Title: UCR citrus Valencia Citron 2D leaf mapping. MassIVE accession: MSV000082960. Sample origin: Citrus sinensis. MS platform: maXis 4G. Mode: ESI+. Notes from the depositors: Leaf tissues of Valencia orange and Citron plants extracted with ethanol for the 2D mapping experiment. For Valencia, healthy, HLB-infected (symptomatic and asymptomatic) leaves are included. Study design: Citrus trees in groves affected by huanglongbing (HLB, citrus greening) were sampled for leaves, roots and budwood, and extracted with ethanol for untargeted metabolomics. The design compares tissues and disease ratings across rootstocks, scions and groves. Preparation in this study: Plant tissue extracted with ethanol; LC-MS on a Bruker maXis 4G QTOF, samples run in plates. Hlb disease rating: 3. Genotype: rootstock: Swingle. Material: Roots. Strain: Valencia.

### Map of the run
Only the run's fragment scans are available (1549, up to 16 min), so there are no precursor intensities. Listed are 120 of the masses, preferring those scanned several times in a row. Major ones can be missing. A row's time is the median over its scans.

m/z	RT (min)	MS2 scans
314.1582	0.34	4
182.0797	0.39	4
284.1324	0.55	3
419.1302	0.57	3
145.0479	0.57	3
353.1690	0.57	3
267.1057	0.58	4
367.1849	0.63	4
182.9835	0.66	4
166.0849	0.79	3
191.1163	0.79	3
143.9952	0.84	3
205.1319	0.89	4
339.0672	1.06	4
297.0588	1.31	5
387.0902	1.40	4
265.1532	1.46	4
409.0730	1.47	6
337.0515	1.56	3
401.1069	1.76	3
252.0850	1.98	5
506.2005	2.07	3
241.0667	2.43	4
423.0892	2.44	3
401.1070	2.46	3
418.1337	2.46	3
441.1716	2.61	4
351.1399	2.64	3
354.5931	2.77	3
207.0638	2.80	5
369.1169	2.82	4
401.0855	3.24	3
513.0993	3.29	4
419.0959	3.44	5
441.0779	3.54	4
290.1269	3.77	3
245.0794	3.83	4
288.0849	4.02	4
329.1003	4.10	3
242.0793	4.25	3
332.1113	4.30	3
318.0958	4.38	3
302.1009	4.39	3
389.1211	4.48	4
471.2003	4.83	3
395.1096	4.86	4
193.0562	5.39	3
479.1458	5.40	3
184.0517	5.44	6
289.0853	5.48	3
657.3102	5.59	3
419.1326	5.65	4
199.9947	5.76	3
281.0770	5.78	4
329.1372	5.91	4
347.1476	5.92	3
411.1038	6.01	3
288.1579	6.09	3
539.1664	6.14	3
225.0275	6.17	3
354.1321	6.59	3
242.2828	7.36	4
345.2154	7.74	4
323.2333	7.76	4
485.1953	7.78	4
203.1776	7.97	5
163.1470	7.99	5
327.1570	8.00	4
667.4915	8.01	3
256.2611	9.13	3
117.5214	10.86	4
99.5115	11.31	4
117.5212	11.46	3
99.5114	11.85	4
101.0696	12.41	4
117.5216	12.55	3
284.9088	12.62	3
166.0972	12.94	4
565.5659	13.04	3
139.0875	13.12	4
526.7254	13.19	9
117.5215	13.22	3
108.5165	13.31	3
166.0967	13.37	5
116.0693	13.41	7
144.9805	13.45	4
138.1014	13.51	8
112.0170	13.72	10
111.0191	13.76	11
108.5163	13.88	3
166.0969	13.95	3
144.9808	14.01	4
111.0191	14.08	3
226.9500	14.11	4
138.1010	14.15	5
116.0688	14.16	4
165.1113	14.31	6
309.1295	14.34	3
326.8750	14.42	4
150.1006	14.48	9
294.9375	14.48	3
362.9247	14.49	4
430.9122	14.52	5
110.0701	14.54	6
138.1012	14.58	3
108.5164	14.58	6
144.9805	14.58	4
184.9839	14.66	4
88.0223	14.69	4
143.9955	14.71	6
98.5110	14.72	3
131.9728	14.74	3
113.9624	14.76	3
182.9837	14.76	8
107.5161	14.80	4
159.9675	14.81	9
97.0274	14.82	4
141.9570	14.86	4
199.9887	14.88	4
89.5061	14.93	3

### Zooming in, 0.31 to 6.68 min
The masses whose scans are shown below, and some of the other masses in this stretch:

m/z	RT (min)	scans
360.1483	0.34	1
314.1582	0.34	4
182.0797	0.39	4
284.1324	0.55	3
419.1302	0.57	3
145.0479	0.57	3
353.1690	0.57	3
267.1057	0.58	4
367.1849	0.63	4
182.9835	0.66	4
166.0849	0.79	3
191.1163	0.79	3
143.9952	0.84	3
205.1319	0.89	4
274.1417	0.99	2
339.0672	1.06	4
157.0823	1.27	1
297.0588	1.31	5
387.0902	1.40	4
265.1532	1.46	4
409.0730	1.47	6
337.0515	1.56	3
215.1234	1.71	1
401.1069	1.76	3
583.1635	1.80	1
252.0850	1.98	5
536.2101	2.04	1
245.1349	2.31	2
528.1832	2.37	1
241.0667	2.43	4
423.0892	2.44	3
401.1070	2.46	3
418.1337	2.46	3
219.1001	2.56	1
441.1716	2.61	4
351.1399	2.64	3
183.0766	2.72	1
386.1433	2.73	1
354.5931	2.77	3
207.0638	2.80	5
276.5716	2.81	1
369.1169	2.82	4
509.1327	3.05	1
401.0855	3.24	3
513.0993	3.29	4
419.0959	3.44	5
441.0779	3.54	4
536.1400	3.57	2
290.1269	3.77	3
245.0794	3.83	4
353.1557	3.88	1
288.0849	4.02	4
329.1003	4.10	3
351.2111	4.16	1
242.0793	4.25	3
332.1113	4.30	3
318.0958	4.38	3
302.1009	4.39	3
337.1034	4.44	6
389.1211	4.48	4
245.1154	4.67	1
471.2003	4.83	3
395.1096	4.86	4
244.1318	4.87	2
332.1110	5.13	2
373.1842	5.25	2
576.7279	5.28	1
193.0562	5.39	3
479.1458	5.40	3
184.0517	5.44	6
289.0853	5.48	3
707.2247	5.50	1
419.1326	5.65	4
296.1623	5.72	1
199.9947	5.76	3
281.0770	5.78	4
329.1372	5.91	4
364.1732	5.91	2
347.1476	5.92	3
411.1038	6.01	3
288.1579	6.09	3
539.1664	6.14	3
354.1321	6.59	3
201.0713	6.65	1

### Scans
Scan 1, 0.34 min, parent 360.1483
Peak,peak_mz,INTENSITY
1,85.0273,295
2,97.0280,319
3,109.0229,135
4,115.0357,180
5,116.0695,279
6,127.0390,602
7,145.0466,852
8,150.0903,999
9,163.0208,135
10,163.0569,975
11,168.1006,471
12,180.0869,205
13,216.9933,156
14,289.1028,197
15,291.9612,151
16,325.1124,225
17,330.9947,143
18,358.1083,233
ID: The ion is C12H26NO11+. This scan alone may not settle the call.

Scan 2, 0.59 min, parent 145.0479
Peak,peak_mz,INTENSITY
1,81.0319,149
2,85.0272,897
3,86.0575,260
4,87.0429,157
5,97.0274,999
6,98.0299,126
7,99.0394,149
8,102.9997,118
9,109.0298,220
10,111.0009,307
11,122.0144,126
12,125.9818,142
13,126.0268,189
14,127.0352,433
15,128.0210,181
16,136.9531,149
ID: Mass differences fit NH3 to 128.0210, H2O to 127.0352, C2H4O2 to 85.0272, CH2O2 + H2O to 81.0319. By mass alone: 87.0429 C4H7O2+.

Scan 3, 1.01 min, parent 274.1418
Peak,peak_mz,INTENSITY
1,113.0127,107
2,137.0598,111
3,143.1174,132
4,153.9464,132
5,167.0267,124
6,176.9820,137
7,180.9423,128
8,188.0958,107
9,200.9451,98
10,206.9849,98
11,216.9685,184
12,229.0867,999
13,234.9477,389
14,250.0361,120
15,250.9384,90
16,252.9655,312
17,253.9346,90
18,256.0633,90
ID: The ion is C16H20NO3+. This scan alone may not settle the call. Some main peaks are unassigned, so the spectrum may be mixed.

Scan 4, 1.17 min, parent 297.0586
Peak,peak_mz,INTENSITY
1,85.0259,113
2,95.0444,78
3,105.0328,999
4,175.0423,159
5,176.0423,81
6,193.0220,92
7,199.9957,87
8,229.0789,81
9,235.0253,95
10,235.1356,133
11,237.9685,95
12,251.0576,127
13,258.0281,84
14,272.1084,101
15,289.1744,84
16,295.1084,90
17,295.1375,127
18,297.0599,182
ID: Likely formula C13H12O8 ([M+H]+, ion C13H13O8+). This scan alone may not settle the call.
Structure candidates for C13H12O8 [M+H]+, most likely first: 2-(2-benzoyloxy-2-oxoethyl)-2-hydroxybutanedioic acid, O=C(O)CC(O)(CC(=O)OC(=O)c1ccccc1)C(=O)O (0.08); 2-benzoyloxypropane-1,2,3-tricarboxylic acid, O=C(O)CC(CC(=O)O)(OC(=O)c1ccccc1)C(=O)O (0.05); something else (0.87)
Assigned peaks: 105.0328: C7H5O+; 297.0599: precursor

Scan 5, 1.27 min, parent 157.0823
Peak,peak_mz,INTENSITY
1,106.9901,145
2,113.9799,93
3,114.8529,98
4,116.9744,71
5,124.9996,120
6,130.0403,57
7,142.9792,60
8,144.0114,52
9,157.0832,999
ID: Ion formula probably C6H14NaO3+. Another ion of the same compound would help confirm this.

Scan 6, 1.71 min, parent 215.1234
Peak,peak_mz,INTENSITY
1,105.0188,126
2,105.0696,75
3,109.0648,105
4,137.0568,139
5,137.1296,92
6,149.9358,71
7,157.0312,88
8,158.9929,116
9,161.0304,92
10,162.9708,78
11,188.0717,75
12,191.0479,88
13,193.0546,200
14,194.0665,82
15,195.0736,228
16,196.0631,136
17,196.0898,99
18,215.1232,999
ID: No annotation.

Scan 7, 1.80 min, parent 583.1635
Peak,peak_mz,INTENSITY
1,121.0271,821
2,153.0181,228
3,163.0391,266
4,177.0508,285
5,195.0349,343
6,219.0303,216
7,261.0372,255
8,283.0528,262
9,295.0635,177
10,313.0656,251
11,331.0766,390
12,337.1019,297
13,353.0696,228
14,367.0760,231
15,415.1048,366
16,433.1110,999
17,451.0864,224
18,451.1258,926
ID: Likely formula C26H30O15 ([M+H]+, ion C26H31O15+). This scan alone may not settle the call.
Assigned peaks: 121.0271: C7H5O2+; 153.0181: C7H5O4+; 163.0391: C9H7O3+; 261.0372: C13H9O6+; 295.0635: C10H15O10+; 313.0656: C17H13O6+; 331.0766: C17H15O7+; 337.1019: C20H17O5+; 353.0696: C12H17O12+; 415.1048: C14H23O14+; 451.0864: C20H19O12+

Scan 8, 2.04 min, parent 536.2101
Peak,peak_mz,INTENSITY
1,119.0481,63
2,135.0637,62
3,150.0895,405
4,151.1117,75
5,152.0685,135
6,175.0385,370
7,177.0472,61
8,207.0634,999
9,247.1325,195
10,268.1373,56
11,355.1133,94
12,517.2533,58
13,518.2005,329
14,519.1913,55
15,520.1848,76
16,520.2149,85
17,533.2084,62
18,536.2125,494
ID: Likely formula C26H33NO11 ([M+H]+, ion C26H34NO11+). Likely class: Cinnamic acids and derivatives.
Structure candidates for C26H33NO11 [M+H]+, most likely first: CNCC(O)c1ccc(OC2OC(COC(=O)C=Cc3cc(OC)c(O)c(OC)c3)C(O)C(O)C2O)cc1 (in silico) (0.14); something else (0.86)
Assigned peaks: 119.0481: C8H7O+; 135.0637: C5H11O4+; 150.0895: C9H12NO+; 151.1117: C10H15O+; 152.0685: C8H10NO2+; 175.0385: C10H7O3+; 207.0634: C11H11O4+; 247.1325: C15H19O3+; 268.1373: C10H22NO7+; 355.1133: C20H19O6+; 518.2005: C26H32NO10+; 536.2125: precursor

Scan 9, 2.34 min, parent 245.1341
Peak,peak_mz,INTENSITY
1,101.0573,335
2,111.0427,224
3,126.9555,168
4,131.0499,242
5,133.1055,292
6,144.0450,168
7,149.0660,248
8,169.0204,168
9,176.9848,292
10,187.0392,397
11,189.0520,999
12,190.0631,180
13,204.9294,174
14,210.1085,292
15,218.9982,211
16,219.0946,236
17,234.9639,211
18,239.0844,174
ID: Not annotated.

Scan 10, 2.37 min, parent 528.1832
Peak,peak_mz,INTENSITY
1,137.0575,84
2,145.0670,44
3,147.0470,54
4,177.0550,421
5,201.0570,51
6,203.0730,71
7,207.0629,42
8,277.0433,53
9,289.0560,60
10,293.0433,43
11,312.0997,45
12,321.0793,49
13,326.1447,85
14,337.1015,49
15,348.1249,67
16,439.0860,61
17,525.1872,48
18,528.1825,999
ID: Ion formula probably C25H31NNaO10+. Another ion of the same compound would help confirm this.
Assigned peaks: 201.0570: C5H13O8+; 207.0629: C11H11O4+; 277.0433: C15H10NaO4+; 293.0433: C8H14NaO10+; 528.1825: precursor

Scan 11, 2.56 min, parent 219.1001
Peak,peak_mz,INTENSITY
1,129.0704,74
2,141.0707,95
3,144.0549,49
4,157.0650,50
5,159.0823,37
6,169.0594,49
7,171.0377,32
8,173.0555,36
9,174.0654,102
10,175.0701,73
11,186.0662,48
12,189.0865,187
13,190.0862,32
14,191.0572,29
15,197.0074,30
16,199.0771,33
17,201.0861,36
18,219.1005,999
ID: The ion is C13H15O3+. This scan alone may not settle the call.

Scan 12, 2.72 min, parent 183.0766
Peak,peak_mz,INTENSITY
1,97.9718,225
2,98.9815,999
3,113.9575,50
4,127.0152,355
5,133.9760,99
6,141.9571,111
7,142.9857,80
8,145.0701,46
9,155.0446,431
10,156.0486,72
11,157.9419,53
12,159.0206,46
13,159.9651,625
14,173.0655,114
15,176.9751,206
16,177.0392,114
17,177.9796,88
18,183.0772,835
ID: The ion is C6H16O4P+. This scan alone may not settle the call. Some main peaks are unassigned, so the spectrum may be mixed.

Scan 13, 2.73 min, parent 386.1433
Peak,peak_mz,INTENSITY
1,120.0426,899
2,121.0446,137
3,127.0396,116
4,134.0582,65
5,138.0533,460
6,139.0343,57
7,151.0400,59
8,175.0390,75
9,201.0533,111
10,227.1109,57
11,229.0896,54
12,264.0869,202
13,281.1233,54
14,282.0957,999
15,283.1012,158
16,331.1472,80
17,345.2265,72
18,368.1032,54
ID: Likely formula C17H23NO9 ([M+H]+, ion C17H24NO9+). Likely class: Benzene and substituted derivatives.
Assigned peaks: 120.0426: C7H6NO+; 134.0582: C8H8NO+; 138.0533: C7H8NO2+; 175.0390: C10H7O3+; 201.0533: C12H9O3+; 227.1109: C8H19O7+; 229.0896: C7H17O8+; 282.0957: C13H16NO6+

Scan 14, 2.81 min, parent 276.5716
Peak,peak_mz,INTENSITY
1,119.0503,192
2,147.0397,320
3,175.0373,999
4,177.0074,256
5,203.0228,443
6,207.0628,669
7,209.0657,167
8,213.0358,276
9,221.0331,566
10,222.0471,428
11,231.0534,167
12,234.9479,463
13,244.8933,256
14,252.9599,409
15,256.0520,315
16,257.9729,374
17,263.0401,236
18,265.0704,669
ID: No annotation.

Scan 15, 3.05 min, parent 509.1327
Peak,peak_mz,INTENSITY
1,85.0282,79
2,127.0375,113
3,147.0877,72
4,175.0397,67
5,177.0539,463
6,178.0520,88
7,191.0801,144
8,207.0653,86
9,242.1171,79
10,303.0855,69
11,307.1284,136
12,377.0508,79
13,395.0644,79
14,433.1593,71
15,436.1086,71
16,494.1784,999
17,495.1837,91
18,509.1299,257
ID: By mass alone: 85.0282 C4H5O2+.

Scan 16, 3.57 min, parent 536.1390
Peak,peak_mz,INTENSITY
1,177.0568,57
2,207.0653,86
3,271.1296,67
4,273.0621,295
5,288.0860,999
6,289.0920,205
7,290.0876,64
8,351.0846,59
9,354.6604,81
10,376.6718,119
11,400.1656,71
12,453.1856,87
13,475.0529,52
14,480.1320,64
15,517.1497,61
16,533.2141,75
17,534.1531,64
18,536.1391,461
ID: Ion formula probably C24H26NO13+.
Assigned peaks: 271.1296: C17H19O3+; 288.0860: C15H14NO5+; 351.0846: C20H15O6+; 536.1391: precursor

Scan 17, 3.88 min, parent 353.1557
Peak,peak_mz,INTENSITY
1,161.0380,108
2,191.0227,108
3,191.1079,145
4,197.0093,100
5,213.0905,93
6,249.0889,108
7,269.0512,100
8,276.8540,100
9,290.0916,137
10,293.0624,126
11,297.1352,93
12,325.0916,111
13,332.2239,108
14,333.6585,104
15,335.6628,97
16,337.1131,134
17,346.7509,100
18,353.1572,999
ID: Ion formula probably C16H26NaO7+. This scan alone may not settle the call.

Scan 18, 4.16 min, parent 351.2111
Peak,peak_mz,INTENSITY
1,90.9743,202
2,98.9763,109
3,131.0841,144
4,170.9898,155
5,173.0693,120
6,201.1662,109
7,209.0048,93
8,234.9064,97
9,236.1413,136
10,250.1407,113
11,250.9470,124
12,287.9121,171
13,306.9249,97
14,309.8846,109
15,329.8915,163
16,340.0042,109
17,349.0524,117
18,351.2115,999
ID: Ion formula probably C18H32NaO5+. Another ion of the same compound would help confirm this. Some main peaks are unassigned, so the spectrum may be mixed.

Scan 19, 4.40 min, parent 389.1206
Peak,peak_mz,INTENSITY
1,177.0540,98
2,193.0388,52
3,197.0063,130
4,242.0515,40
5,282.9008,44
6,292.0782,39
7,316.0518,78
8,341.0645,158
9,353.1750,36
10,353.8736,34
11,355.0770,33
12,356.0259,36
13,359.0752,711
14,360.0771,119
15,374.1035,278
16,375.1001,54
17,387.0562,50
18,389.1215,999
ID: Likely formula C20H20O8 ([M+H]+, ion C20H21O8+). Likely class: Flavonoids. This scan alone may not settle the call.
Assigned peaks: 177.0540: C10H9O3+; 197.0063: C8H5O6+; 341.0645: C18H13O7+; 355.0770: C19H15O7+; 359.0752: C18H15O8+; 389.1215: precursor

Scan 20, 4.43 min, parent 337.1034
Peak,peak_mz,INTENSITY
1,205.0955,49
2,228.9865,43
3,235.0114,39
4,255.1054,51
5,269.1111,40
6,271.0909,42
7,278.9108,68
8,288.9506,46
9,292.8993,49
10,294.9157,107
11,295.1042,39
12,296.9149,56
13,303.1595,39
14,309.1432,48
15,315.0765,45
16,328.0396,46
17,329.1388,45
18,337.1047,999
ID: Ion formula probably C18H18NaO5+. Another ion of the same compound would help confirm this.

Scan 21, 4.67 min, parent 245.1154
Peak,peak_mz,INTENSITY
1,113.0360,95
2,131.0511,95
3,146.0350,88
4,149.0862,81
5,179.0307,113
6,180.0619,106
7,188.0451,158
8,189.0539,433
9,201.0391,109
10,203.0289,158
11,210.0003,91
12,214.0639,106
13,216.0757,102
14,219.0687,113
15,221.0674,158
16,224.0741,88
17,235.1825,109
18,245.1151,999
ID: Tentatively Osthole, COc1ccc2ccc(=O)oc2c1CC=C(C)C or a related isomer (C15H16O3, [M+H]+).

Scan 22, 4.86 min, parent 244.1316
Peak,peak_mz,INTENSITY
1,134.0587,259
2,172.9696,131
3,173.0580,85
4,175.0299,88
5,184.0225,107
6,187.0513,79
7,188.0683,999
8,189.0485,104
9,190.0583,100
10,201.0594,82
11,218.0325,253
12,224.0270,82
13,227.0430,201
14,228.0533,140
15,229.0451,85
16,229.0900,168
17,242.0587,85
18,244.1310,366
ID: Likely formula C15H17NO2 ([M+H]+, ion C15H18NO2+). This scan alone may not settle the call.
Assigned peaks: 134.0587: C8H8NO+; 173.0580: C11H9O2+; 188.0683: C11H10NO2+; 244.1310: precursor

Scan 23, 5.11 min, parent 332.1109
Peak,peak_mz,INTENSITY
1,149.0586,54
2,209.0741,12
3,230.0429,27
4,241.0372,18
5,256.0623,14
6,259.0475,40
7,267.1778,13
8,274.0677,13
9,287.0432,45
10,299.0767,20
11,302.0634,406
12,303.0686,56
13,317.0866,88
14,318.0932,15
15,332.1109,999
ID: Tentatively Citibrasine, COc1c(OC)c(OC)c2c(c1O)c(=O)c1cccc(O)c1n2C or a related isomer (C17H17NO6, [M+H]+). Likely class: Quinolines and derivatives.
Structure candidates for C17H17NO6 [M+H]+, most likely first: Citibrasine, COc1c(OC)c(OC)c2c(c1O)c(=O)c1cccc(O)c1n2C (0.18); something else (0.82)
Assigned peaks: 149.0586: C9H9O2+; 230.0429: C12H8NO4+; 302.0634: C15H12NO6+; 332.1109: precursor

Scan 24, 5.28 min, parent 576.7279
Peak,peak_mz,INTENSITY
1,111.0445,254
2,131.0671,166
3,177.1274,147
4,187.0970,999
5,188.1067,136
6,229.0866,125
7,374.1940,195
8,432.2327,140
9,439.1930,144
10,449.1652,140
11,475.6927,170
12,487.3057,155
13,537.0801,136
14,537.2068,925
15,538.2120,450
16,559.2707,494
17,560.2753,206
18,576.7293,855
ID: By mass alone: 111.0445 C6H7O2+.

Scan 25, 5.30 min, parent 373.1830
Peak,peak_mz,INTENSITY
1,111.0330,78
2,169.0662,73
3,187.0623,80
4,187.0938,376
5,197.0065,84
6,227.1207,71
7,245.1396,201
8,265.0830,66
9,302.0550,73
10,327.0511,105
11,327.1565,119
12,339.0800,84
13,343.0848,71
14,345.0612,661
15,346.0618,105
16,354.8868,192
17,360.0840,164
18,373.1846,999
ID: Ion formula probably C18H29O8+. This scan alone may not settle the call.

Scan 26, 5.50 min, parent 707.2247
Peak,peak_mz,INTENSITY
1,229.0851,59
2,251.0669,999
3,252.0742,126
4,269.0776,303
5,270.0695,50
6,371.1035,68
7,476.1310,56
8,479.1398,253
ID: Ion formula probably C42H36NaO9+.
Assigned peaks: 229.0851: C14H13O3+

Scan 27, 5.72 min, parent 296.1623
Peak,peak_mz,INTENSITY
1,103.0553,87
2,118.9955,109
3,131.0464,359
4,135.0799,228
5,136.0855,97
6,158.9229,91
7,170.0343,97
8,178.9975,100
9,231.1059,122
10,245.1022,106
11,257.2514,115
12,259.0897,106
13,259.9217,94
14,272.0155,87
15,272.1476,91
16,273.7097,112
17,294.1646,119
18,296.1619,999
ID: The ion is C19H22NO2+. This scan alone may not settle the call.

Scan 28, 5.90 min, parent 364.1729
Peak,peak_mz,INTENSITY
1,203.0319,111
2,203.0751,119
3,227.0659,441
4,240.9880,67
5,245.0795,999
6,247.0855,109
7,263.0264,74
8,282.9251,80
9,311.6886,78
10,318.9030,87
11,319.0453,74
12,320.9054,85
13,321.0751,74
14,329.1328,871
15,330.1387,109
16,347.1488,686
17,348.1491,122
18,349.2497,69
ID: Likely formula C19H22O6 ([M+NH4]+, ion C19H26NO6+). This scan alone may not settle the call.
Structure candidates for C19H22O6 [M+NH4]+, most likely first: CC(C)CC(=O)OC1C(O)c2c(ccc3ccc(=O)oc23)OC1(C)C (0.10); CC(C)CC(=O)OC1c2c(ccc3ccc(=O)oc23)OC(C)(C)C1O (0.08); CCC(C)C(=O)OC1c2c(ccc3ccc(=O)oc23)OC(C)(C)C1O (0.06); CCC(C)C(=O)OC1C(O)c2c(ccc3ccc(=O)oc23)OC1(C)C (0.03); something else (0.73)
Assigned peaks: 203.0319: C11H7O4+; 245.0795: C14H13O4+; 329.1328: C19H21O5+; 347.1488: C19H23O6+

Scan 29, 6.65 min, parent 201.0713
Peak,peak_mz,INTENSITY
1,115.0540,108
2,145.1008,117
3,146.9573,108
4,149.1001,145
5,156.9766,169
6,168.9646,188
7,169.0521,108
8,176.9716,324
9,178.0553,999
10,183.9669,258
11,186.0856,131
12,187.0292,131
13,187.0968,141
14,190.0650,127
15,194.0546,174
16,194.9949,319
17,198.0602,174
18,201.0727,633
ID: By mass alone: 115.0540 C9H7+.

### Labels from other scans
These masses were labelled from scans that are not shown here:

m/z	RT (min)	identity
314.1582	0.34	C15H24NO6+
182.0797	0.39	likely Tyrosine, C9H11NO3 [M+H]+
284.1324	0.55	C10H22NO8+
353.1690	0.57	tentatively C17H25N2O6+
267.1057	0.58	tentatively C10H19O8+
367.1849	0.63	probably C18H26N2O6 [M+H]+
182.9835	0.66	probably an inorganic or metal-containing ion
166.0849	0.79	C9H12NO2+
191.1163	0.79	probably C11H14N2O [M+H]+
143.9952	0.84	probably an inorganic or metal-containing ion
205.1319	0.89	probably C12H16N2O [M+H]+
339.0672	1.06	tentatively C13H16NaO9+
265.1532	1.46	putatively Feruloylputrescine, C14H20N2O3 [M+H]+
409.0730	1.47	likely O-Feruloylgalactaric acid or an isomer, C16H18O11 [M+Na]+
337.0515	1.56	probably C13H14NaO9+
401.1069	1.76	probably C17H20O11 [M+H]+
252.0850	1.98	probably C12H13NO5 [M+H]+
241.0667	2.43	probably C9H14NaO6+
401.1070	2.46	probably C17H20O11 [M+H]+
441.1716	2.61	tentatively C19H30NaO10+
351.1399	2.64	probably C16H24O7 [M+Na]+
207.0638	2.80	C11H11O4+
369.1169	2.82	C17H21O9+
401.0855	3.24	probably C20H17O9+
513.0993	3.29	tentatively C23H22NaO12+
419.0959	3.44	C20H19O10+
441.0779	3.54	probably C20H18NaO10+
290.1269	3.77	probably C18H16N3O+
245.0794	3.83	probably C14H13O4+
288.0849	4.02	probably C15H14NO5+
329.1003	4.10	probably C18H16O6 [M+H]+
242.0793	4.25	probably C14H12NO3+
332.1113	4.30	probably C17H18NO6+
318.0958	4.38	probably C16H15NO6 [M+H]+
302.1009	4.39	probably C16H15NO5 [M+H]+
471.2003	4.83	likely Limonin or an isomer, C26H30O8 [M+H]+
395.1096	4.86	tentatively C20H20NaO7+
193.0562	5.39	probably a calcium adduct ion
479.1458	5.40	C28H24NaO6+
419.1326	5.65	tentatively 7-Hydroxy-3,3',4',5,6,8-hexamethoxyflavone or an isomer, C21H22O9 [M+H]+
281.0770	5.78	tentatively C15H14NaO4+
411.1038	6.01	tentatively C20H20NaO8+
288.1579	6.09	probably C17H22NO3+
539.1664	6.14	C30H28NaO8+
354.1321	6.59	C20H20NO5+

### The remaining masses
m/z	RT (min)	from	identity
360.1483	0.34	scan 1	probably C12H26NO11+
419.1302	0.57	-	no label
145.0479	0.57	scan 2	no label
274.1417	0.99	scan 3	probably C16H20NO3+ (the spectrum may be mixed)
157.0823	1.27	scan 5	tentatively C6H14NaO3+
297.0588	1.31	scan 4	probably C13H12O8 [M+H]+
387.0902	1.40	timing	probably [M+H]+ of the molecule that gives 409.0730 (likely O-Feruloylgalactaric acid or an isomer)
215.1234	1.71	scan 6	no label
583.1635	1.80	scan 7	probably C26H30O15 [M+H]+
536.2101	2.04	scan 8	probably C26H33NO11 [M+H]+
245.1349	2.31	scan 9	no label
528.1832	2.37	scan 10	tentatively C25H31NNaO10+
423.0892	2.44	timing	probably [M+Na]+ of the molecule that gives 401.1070 (C17H20O11)
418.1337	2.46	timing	probably [M+NH4]+ of the molecule that gives 401.1070 (C17H20O11)
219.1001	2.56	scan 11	probably C13H15O3+
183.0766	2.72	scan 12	probably C6H16O4P+ (the spectrum may be mixed)
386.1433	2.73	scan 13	probably C17H23NO9 [M+H]+
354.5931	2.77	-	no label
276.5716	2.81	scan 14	no label
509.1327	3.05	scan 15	no label
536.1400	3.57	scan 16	tentatively C24H26NO13+
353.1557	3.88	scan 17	tentatively C16H26NaO7+
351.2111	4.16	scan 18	tentatively C18H32NaO5+ (the spectrum may be mixed)
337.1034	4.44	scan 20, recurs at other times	tentatively C18H18NaO5+ (perhaps background, or a peak's tail)
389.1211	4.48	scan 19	probably C20H20O8 [M+H]+
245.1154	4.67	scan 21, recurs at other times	tentatively Osthole or an isomer, C15H16O3 [M+H]+ (perhaps background, or a peak's tail)
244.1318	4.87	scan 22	probably C15H17NO2 [M+H]+
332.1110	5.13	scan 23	tentatively Citibrasine or an isomer, C17H17NO6 [M+H]+
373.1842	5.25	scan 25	tentatively C18H29O8+
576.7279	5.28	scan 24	no label
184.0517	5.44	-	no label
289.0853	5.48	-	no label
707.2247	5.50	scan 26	tentatively C42H36NaO9+
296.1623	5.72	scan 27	probably C19H22NO2+
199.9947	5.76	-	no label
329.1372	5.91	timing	probably [M+H-H2O]+ of the molecule that gives 364.1732 (C19H22O6)
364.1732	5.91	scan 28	probably C19H22O6 [M+NH4]+
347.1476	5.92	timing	probably [M+H]+ of the molecule that gives 364.1732 (C19H22O6)
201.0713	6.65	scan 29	no label

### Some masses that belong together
- At 1.47 min, 2 masses probably come from one molecule, likely O-Feruloylgalactaric acid or an isomer (C16H18O11): 409.0730 [M+Na]+ and 387.0902 [M+H]+.
- At 2.46 min, 3 masses probably come from one molecule, C17H20O11: 401.1070 [M+H]+, 423.0892 [M+Na]+ and 418.1337 [M+NH4]+.
- At 5.91 min, 3 masses probably come from one molecule, C19H22O6: 364.1732 [M+NH4]+, 347.1476 [M+H]+ and 329.1372 [M+H-H2O]+.